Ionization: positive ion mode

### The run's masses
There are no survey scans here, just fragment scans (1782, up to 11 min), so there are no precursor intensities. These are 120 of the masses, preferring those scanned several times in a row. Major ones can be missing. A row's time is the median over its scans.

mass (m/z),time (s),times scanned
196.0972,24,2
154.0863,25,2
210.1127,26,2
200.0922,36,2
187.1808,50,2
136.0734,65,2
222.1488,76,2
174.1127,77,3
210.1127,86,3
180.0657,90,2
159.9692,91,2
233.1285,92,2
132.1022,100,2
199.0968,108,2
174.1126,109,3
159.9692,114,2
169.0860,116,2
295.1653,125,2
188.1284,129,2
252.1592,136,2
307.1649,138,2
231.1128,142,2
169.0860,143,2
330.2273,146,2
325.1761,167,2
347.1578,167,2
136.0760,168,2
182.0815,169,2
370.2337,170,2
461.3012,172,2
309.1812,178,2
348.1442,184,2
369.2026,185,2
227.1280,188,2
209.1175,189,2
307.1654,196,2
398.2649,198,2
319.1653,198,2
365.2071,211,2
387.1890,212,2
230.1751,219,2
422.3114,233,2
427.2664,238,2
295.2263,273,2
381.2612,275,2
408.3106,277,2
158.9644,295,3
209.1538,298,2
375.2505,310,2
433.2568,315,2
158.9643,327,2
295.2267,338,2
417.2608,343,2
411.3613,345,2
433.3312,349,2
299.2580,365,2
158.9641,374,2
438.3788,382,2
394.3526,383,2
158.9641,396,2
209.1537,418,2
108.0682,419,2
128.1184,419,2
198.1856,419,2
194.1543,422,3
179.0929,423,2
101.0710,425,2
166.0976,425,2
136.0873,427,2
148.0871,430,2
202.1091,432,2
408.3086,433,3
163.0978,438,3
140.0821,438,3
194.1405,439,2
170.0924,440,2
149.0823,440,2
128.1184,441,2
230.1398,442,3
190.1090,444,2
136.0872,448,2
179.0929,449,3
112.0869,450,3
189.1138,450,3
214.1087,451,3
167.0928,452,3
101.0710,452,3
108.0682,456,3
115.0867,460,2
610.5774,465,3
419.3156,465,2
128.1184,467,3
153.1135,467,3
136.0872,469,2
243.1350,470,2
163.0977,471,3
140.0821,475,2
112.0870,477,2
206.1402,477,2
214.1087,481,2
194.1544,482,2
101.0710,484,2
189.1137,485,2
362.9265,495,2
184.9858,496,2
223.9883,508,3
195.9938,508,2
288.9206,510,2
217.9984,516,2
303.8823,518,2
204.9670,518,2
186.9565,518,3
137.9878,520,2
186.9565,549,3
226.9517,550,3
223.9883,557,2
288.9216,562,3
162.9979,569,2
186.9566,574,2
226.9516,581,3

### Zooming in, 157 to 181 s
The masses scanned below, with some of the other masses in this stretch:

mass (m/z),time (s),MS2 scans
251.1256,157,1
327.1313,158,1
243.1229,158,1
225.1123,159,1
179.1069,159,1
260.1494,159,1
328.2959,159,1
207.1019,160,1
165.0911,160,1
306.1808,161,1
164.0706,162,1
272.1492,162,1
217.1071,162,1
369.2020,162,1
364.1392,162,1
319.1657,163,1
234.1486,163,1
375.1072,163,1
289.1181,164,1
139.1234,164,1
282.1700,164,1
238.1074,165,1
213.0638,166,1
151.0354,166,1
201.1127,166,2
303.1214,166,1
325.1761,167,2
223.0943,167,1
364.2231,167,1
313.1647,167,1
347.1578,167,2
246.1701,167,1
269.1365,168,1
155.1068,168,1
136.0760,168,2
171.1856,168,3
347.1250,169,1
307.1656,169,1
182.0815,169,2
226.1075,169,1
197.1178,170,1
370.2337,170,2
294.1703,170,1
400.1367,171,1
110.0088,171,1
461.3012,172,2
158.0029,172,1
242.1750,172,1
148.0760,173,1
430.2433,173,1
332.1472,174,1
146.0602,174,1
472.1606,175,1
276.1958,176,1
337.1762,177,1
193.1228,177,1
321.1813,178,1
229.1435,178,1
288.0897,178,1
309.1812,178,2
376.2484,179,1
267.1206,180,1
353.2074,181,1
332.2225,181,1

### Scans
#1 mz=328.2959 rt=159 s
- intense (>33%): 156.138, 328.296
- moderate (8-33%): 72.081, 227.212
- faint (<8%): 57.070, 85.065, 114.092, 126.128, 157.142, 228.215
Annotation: Composition C18H38N3O2+; not identified further.
Fragment ions: 328.296 precursor; 227.212 C13H27N2O+; 156.138 C9H18NO+; 126.128 C8H16N+; 114.092 C6H12NO+; 85.065 C5H9O+; 72.081 C4H10N+; 57.070 C4H9+

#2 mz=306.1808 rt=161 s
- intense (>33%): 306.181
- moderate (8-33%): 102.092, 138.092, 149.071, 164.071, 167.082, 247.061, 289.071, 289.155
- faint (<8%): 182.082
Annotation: Ion formula probably C16H24N3O3+.
Fragment ions: 306.181 precursor; 289.155 C16H21N2O3+; 182.082 C9H12NO3+; 167.082 C8H11N2O2+; 164.071 C9H10NO2+; 149.071 C8H9N2O+; 138.092 C8H12NO+; 102.092 C5H12NO+

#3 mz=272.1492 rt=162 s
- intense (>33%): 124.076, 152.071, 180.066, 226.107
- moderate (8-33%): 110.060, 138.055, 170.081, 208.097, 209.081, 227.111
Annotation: Ion C13H22NO5+, likely [M+H]+ of C13H21NO5; structure open.
Fragment ions: 226.107 C11H16NO4+; 209.081 C11H13O4+; 208.097 C11H14NO3+; 170.081 C8H12NO3+; 152.071 C8H10NO2+; 138.055 C7H8NO2+; 124.076 C7H10NO+; 110.060 C6H8NO+

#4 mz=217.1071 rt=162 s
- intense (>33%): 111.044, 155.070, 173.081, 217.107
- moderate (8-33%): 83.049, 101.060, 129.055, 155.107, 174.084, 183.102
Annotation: Composition C10H17O5+; not identified further.
Fragment ions: 217.107 precursor; 173.081 C8H13O4+; 155.107 C9H15O2+; 155.070 C8H11O3+; 129.055 C6H9O3+; 111.044 C6H7O2+; 101.060 C5H9O2+; 83.049 C5H7O+

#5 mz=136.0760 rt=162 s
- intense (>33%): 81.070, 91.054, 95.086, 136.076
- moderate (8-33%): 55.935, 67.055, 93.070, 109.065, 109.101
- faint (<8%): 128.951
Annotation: Composition C8H10NO+; not identified further.
Fragment ions: 136.076 precursor; 109.065 C7H9O+; 93.070 C7H9+; 91.054 C7H7+; 81.070 C6H9+; 67.055 C5H7+

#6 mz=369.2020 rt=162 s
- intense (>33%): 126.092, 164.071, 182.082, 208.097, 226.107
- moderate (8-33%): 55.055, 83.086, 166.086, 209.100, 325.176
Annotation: Ion C18H29N2O6+; neutral C18H28N2O6, RDBE 6; structure open.
Fragment ions: 325.176 C16H25N2O5+; 226.107 C11H16NO4+; 208.097 C11H14NO3+; 182.082 C9H12NO3+; 166.086 C9H12NO2+; 164.071 C9H10NO2+; 126.092 C7H12NO+; 83.086 C6H11+; 55.055 C4H7+

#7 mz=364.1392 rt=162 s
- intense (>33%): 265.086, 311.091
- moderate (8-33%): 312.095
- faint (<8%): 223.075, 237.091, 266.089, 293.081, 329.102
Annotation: Ion C18H22NO7+, likely [M+NH4]+ of C18H18O7; structure open.
Fragment ions: 329.102 C18H17O6+; 311.091 C18H15O5+; 293.081 C18H13O4+; 265.086 C17H13O3+; 237.091 C16H13O2+; 223.075 C15H11O2+

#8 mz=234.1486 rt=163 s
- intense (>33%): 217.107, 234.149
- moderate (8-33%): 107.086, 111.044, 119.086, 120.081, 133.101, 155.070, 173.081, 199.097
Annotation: Ion formula probably C14H20NO2+.

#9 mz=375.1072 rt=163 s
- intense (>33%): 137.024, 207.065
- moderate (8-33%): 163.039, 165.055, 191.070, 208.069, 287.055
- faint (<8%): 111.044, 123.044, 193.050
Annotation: Ion C19H19O8+, likely [M+H]+ of C19H18O8; structure open.
Fragment ions: 287.055 C15H11O6+; 207.065 C11H11O4+; 193.050 C10H9O4+; 191.070 C11H11O3+; 165.055 C9H9O3+; 163.039 C9H7O3+; 137.024 C7H5O3+; 123.044 C7H7O2+; 111.044 C6H7O2+

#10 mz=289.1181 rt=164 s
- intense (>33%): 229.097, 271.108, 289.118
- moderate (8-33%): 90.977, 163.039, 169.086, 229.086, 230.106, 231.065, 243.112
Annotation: Ion C15H17N2O4+, likely [M+H]+ of C15H16N2O4; structure open.
Fragment ions: 289.118 precursor; 271.108 C15H15N2O3+; 243.112 C14H15N2O2+; 231.065 C13H11O4+; 230.106 C13H14N2O2+•; 229.097 C13H13N2O2+; 229.086 C14H13O3+; 169.086 C9H13O3+; 163.039 C9H7O3+

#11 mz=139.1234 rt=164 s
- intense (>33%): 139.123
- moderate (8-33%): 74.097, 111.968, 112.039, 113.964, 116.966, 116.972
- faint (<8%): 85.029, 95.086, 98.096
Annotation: Ion formula probably C8H15N2+. This spectrum alone may not be enough to confirm it.

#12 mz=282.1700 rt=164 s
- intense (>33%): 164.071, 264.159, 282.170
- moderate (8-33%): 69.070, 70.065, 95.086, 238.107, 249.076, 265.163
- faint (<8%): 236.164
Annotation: Composition C15H24NO4+; not identified further.
Fragment ions: 282.170 precursor; 264.159 C15H22NO3+; 238.107 C12H16NO4+; 236.164 C14H22NO2+; 164.071 C9H10NO2+; 95.086 C7H11+; 70.065 C4H8N+; 69.070 C5H9+

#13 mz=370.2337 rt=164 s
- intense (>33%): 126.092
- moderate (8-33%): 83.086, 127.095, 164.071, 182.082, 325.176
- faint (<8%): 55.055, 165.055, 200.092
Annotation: Ion formula probably C18H32N3O5+. Another ion of the same compound would help confirm this.
Fragment ions: 325.176 C16H25N2O5+; 200.092 C9H14NO4+; 182.082 C9H12NO3+; 165.055 C9H9O3+; 164.071 C9H10NO2+; 126.092 C7H12NO+; 83.086 C6H11+; 55.055 C4H7+

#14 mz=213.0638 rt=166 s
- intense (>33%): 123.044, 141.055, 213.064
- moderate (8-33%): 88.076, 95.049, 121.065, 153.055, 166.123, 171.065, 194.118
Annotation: Fragments with one fitting formula: 171.065 C8H11O4+, 153.055 C8H9O3+, 141.055 C7H9O3+, 123.044 C7H7O2+, 121.065 C8H9O+, 95.049 C6H7O+, 88.076 C4H10NO+.

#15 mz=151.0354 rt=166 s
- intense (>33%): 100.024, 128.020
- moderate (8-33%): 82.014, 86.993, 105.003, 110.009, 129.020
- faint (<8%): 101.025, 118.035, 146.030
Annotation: Likely magnesium adduct ion: MgC5H7N2O2+.

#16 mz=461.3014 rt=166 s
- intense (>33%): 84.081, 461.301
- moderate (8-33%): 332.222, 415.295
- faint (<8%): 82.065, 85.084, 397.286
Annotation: Candidate ion formulas, none certain: C26H41N2O5+ 0.78. The first would be C26H40N2O5 as [M+H]+. Assuming C26H41N2O5+: assigned product ions: 415.295 C25H39N2O3+, 397.286 C25H37N2O2+, 332.222 C20H30NO3+, 84.081 C5H10N+, 82.065 C5H8N+.

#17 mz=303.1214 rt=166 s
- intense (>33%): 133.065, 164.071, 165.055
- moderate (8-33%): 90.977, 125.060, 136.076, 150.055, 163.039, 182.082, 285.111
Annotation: Neutral losses: H2O to 285.111. Candidate ion formulas, none certain: C11H20N4O4P+ 0.87. The first would be C11H19N4O4P as [M+H]+. Assuming C11H20N4O4P+: fragments: 285.111 C11H18N4O3P+, 136.076 C8H10NO+, 133.065 C9H9O+.

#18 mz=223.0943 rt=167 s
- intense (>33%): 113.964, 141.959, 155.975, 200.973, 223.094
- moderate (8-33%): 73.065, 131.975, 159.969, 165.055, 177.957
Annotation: Ion C10H16NaO4+, likely [M+Na]+ of C10H16O4; structure open. Some main peaks are unassigned, so the spectrum may be mixed.

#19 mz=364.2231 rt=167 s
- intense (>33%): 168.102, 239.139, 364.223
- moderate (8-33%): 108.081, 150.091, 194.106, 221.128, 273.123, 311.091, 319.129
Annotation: Ion C19H30N3O4+, likely [M+H]+ of C19H29N3O4; structure open. A better scan would help confirm this.
Candidates for C19H29N3O4 [M+H]+, with the chance of each: Val-Val-Phe, CC(C)C(N)C(=O)NC(C(=O)NC(Cc1ccccc1)C(=O)O)C(C)C 0.07; Val-Phe-Val, CC(C)C(N)C(=O)NC(Cc1ccccc1)C(=O)NC(C(=O)O)C(C)C 0.03; something else 0.90
Fragment ions: 364.223 precursor; 239.139 C12H19N2O3+; 221.128 C12H17N2O2+; 194.106 C10H14N2O2+•; 168.102 C9H14NO2+; 150.091 C9H12NO+; 108.081 C7H10N+

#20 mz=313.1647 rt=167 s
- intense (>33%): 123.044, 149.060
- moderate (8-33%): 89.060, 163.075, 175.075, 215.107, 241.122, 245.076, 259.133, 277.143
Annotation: Ion C16H25O6+, likely [M+H]+ of C16H24O6; structure open. Likely class: Fatty Acyls.
Candidates for C16H24O6 [M+H]+, with the chance of each: O=C(O)CCCCC(O)CC(O)CCc1ccc(O)c(O)c1 (in silico) 0.15; something else 0.85
Fragment ions: 277.143 C16H21O4+; 259.133 C16H19O3+; 241.122 C16H17O2+; 215.107 C14H15O2+; 163.075 C10H11O2+; 149.060 C9H9O2+; 123.044 C7H7O2+; 89.060 C4H9O2+

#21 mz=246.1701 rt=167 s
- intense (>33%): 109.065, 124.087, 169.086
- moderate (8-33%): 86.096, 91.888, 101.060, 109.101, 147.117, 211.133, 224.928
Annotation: Ion formula probably C12H24NO4+.
Fragment ions: 211.133 C12H19O3+; 169.086 C9H13O3+; 147.117 C11H15+; 109.101 C8H13+; 109.065 C7H9O+; 101.060 C5H9O2+

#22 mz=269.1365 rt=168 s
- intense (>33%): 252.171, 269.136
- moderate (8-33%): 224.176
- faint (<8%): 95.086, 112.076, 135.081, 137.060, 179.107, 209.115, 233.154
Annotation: Fragments with one fitting formula: 112.076 C6H10NO+, 95.086 C7H11+.

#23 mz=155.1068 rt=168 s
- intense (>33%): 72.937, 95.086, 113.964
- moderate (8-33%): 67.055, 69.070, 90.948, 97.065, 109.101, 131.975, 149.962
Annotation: Ion C9H15O2+, likely [M+H]+ of C9H14O2; structure open. Some main peaks are unassigned, so the spectrum may be mixed.

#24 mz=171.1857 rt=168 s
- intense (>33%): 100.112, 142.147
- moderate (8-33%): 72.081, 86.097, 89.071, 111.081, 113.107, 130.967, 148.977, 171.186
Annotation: Ion C10H23N2+, likely [M+H]+ of C10H22N2; structure open.
Candidates for C10H22N2 [M+H]+, with the chance of each: N,N,N',N'-tetraethylethene-1,2-diamine, CCN(C=CN(CC)CC)CC 0.15; something else 0.85
Fragment ions: 171.186 precursor; 113.107 C6H13N2+; 100.112 C6H14N+; 86.097 C5H12N+; 72.081 C4H10N+

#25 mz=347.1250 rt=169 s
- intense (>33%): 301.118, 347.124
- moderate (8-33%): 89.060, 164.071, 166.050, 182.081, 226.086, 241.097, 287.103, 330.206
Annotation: Ion formula probably C17H19N2O6+. A better scan would help confirm this.
Candidates for C17H18N2O6 [M+H]+, with the chance of each: Miraxanthin V, O=C(O)C1=CC(=CC=NCCc2ccc(O)c(O)c2)CC(C(=O)O)N1 0.04; O=C(O)C(Cc1ccccc1)NC(=O)C1C(=CCO)OC2CC(=O)N21 (in silico) 0.04; O=Cc1cc(CCC(=O)O)c(Cc2[nH]c(C=O)cc2CCC(=O)O)[nH]1 0.04; something else 0.88
Fragment ions: 347.124 precursor; 301.118 C16H17N2O4+; 287.103 C15H15N2O4+; 241.097 C14H13N2O2+; 226.086 C14H12NO2+; 182.081 C9H12NO3+; 166.050 C8H8NO3+; 164.071 C9H10NO2+; 89.060 C4H9O2+

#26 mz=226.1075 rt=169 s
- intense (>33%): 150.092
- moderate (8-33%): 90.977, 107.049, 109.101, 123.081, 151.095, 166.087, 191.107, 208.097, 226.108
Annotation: Ion C11H16NO4+, likely [M+H]+ of C11H15NO4; structure open.
Fragment ions: 226.108 precursor; 208.097 C11H14NO3+; 166.087 C9H12NO2+; 150.092 C9H12NO+; 123.081 C8H11O+; 109.101 C8H13+; 107.049 C7H7O+

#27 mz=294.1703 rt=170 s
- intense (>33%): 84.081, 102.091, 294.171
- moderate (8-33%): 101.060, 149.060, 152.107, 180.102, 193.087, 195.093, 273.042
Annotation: Composition C16H24NO4+; not identified further.
Fragment ions: 294.171 precursor; 193.087 C11H13O3+; 180.102 C10H14NO2+; 152.107 C9H14NO+; 149.060 C9H9O2+; 102.091 C5H12NO+; 101.060 C5H9O2+; 84.081 C5H10N+

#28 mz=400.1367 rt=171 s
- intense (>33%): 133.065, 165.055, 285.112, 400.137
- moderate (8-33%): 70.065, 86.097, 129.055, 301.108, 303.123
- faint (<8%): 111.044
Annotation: Ion formula probably C19H23NNaO7+. Another ion of the same compound would help confirm this.
Fragment ions: 400.137 precursor; 303.123 C17H19O5+; 301.108 C17H17O5+; 285.112 C17H17O4+; 165.055 C9H9O3+; 133.065 C9H9O+; 129.055 C6H9O3+; 111.044 C6H7O2+; 86.097 C5H12N+; 70.065 C4H8N+

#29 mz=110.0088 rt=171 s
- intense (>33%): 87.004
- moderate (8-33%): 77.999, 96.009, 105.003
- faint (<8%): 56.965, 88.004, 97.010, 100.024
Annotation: Likely magnesium adduct ion: MgC3H4NO2+.

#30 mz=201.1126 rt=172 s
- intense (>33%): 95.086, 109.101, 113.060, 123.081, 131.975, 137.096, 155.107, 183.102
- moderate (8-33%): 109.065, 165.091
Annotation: Comes out with scan 18, and together they fit one molecule, C10H16O4, as [M+Na]+ there and [M+H]+ here. So this ion is probably C10H17O4+.
Fragment ions: 183.102 C10H15O3+; 165.091 C10H13O2+; 155.107 C9H15O2+; 137.096 C9H13O+; 123.081 C8H11O+; 113.060 C6H9O2+; 109.101 C8H13+; 109.065 C7H9O+; 95.086 C7H11+

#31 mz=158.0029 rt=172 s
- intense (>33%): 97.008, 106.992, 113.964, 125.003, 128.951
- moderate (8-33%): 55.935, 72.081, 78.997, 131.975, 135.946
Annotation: Unknown.

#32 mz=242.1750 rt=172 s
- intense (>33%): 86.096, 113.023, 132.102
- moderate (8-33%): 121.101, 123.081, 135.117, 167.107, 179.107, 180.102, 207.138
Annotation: Ion C13H24NO3+, likely [M+H]+ of C13H23NO3; structure open.
Candidates for C13H23NO3 [M+H]+, with the chance of each: C=CCCCCC(=O)NC(CC(C)C)C(=O)O (in silico) 0.11; something else 0.89
Fragment ions: 207.138 C13H19O2+; 180.102 C10H14NO2+; 179.107 C11H15O2+; 167.107 C10H15O2+; 135.117 C10H15+; 132.102 C6H14NO2+; 123.081 C8H11O+; 121.101 C9H13+; 113.023 C5H5O3+; 86.096 C5H12N+

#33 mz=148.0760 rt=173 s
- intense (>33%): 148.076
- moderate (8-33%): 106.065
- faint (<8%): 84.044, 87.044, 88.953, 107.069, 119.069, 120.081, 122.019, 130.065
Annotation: Ion C9H10NO+, likely [M+H]+ of C9H9NO; structure open.
Candidates for C9H9NO [M+H]+, with the chance of each: O=C1CCc2ccccc2N1 0.27; Indole-3-carbinol, OCc1c[nH]c2ccccc12 0.04; 2,3-dihydro-1H-quinolin-4-one, O=C1CCNc2ccccc21 0.03; something else 0.66
Fragment ions: 148.076 precursor; 130.065 C9H8N+; 120.081 C8H10N+; 106.065 C7H8N+; 84.044 C4H6NO+

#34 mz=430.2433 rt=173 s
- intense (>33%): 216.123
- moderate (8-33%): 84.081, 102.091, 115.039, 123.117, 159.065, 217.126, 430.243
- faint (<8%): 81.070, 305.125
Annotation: [M+H]+ of C21H35NO8, probably COC(=O)CCC(=O)OCCN1C(C)(C)CC(OC(=O)CCC(=O)OC)CC1(C)C.
Candidates for C21H35NO8 [M+H]+, with the chance of each: COC(=O)CCC(=O)OCCN1C(C)(C)CC(OC(=O)CCC(=O)OC)CC1(C)C 0.75; something else 0.25
Fragment ions: 430.243 precursor; 216.123 C10H18NO4+; 159.065 C7H11O4+; 123.117 C9H15+; 115.039 C5H7O3+; 102.091 C5H12NO+; 84.081 C5H10N+ tetrahydropyridinium (piperidine type); 81.070 C6H9+

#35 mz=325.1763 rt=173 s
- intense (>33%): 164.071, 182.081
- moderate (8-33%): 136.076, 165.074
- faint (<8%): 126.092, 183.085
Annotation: Ion formula probably C16H25N2O5+. This spectrum alone may not be enough to confirm it.
Fragment ions: 182.081 C9H12NO3+; 164.071 C9H10NO2+; 136.076 C8H10NO+; 126.092 C7H12NO+

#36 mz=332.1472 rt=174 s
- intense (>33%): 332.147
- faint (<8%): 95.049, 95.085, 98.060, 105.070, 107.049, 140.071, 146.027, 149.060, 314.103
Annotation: Ion C16H23NNaO5+, likely [M+Na]+ of C16H23NO5; structure open. Another ion of the same compound would help confirm this.
Fragment ions: 332.147 precursor; 149.060 C9H9O2+; 140.071 C7H10NO2+; 107.049 C7H7O+; 105.070 C8H9+; 98.060 C5H8NO+; 95.085 C7H11+; 95.049 C6H7O+

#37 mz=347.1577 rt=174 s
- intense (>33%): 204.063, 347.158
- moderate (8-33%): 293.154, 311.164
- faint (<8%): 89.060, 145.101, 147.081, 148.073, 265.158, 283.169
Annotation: Ion C16H24N2NaO5+, likely [M+Na]+ of C16H24N2O5; structure open. A better scan would help confirm this.
Fragment ions: 347.158 precursor; 204.063 C9H11NNaO3+; 148.073 C7H11NNaO+; 147.081 C10H11O+; 145.101 C11H13+; 89.060 C4H9O2+

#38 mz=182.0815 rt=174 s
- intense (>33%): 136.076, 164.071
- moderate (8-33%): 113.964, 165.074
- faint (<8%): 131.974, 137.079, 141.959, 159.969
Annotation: Ion C9H12NO3+, likely [M+H]+ of C9H11NO3; structure open.
Fragment ions: 164.071 C9H10NO2+; 136.076 C8H10NO+

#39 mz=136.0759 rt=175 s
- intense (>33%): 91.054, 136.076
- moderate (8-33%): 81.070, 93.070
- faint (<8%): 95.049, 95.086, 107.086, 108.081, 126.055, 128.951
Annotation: Composition C8H10NO+; not identified further.
Fragment ions: 136.076 precursor; 108.081 C7H10N+; 95.049 C6H7O+; 93.070 C7H9+; 91.054 C7H7+; 81.070 C6H9+

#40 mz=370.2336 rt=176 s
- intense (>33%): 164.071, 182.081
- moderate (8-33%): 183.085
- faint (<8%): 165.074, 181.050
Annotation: Ion formula probably C18H32N3O5+.
Fragment ions: 182.081 C9H12NO3+; 181.050 C9H9O4+; 164.071 C9H10NO2+

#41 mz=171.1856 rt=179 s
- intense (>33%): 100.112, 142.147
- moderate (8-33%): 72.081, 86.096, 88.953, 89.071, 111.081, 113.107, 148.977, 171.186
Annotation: Ion C10H23N2+, likely [M+H]+ of C10H22N2; structure open.
Candidates for C10H22N2 [M+H]+, with the chance of each: N,N,N',N'-tetraethylethene-1,2-diamine, CCN(C=CN(CC)CC)CC 0.15; something else 0.85
Fragment ions: 171.186 precursor; 113.107 C6H13N2+; 100.112 C6H14N+; 86.096 C5H12N+; 72.081 C4H10N+

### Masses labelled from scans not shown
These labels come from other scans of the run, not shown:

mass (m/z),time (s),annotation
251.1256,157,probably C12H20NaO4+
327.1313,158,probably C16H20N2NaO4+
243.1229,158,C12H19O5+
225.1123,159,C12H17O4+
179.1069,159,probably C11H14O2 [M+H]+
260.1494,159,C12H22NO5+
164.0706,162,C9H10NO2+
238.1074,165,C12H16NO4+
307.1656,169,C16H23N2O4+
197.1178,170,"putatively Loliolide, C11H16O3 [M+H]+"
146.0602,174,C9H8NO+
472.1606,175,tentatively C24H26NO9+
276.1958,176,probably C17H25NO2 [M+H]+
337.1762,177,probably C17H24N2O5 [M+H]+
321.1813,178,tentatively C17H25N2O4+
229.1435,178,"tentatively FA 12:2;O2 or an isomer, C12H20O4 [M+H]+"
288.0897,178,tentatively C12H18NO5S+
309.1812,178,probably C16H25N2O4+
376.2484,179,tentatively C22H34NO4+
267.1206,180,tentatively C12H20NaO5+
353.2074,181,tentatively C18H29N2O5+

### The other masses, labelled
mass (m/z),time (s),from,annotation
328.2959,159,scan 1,C18H38N3O2+
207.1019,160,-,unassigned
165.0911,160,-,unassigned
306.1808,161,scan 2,tentatively C16H24N3O3+
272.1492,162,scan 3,probably C13H21NO5 [M+H]+
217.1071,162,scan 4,C10H17O5+
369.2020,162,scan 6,C18H29N2O6+
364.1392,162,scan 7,probably C18H18O7 [M+NH4]+
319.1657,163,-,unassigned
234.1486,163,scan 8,tentatively C14H20NO2+
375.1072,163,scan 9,probably C19H18O8 [M+H]+
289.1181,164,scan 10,probably C15H16N2O4 [M+H]+
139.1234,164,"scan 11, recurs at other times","tentatively C8H15N2+ (perhaps background, or a peak's tail)"
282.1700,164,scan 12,C15H24NO4+
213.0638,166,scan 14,unassigned
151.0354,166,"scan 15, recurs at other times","probably a magnesium adduct ion (perhaps background, or a peak's tail)"
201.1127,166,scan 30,probably C10H16O4 [M+H]+
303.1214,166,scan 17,unassigned
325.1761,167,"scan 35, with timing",probably [M+H]+ of the molecule that gives 347.1578 (C16H24N2O5)
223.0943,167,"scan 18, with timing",probably [M+Na]+ of the molecule that gives 201.1127 (C10H16O4)
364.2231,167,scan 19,probably C19H29N3O4 [M+H]+
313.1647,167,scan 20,probably C16H24O6 [M+H]+
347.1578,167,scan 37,probably C16H24N2O5 [M+Na]+
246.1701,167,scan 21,tentatively C12H24NO4+
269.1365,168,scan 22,unassigned
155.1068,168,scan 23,probably C9H14O2 [M+H]+ (the spectrum may be mixed)
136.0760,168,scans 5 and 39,C8H10NO+
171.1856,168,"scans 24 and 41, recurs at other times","probably C10H22N2 [M+H]+ (perhaps background, or a peak's tail)"
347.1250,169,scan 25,tentatively C17H19N2O6+
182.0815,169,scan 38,probably C9H11NO3 [M+H]+
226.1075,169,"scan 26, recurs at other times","probably C11H15NO4 [M+H]+ (perhaps background, or a peak's tail)"
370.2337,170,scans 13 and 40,tentatively C18H32N3O5+
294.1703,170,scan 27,C16H24NO4+
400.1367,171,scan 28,tentatively C19H23NNaO7+
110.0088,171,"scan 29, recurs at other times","probably a magnesium adduct ion (perhaps background, or a peak's tail)"
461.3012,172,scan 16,unassigned
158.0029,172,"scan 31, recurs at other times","unassigned (perhaps background, or a peak's tail)"
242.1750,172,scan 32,probably C13H23NO3 [M+H]+
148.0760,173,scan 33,probably C9H9NO [M+H]+
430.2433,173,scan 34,"likely COC(=O)CCC(=O)OCCN1C(C)(C)CC(OC(=O)CCC(=O)OC)CC1(C)C, C21H35NO8 [M+H]+, usually a lab contaminant"
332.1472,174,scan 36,probably C16H23NO5 [M+Na]+
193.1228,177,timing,probably [M+H-2H2O]+ of the molecule that gives 229.1435 (tentatively FA 12:2;O2 or an isomer)
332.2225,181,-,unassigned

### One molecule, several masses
- At 166 s, 2 masses probably come from one molecule, C10H16O4: 201.1127 [M+H]+ and 223.0943 [M+Na]+.
- At 167 s, 2 masses probably come from one molecule, C16H24N2O5: 347.1578 [M+Na]+ and 325.1761 [M+H]+.
- At 178 s, 2 masses probably come from one molecule, tentatively FA 12:2;O2 or an isomer (C12H20O4): 229.1435 [M+H]+ and 193.1228 [M+H-2H2O]+.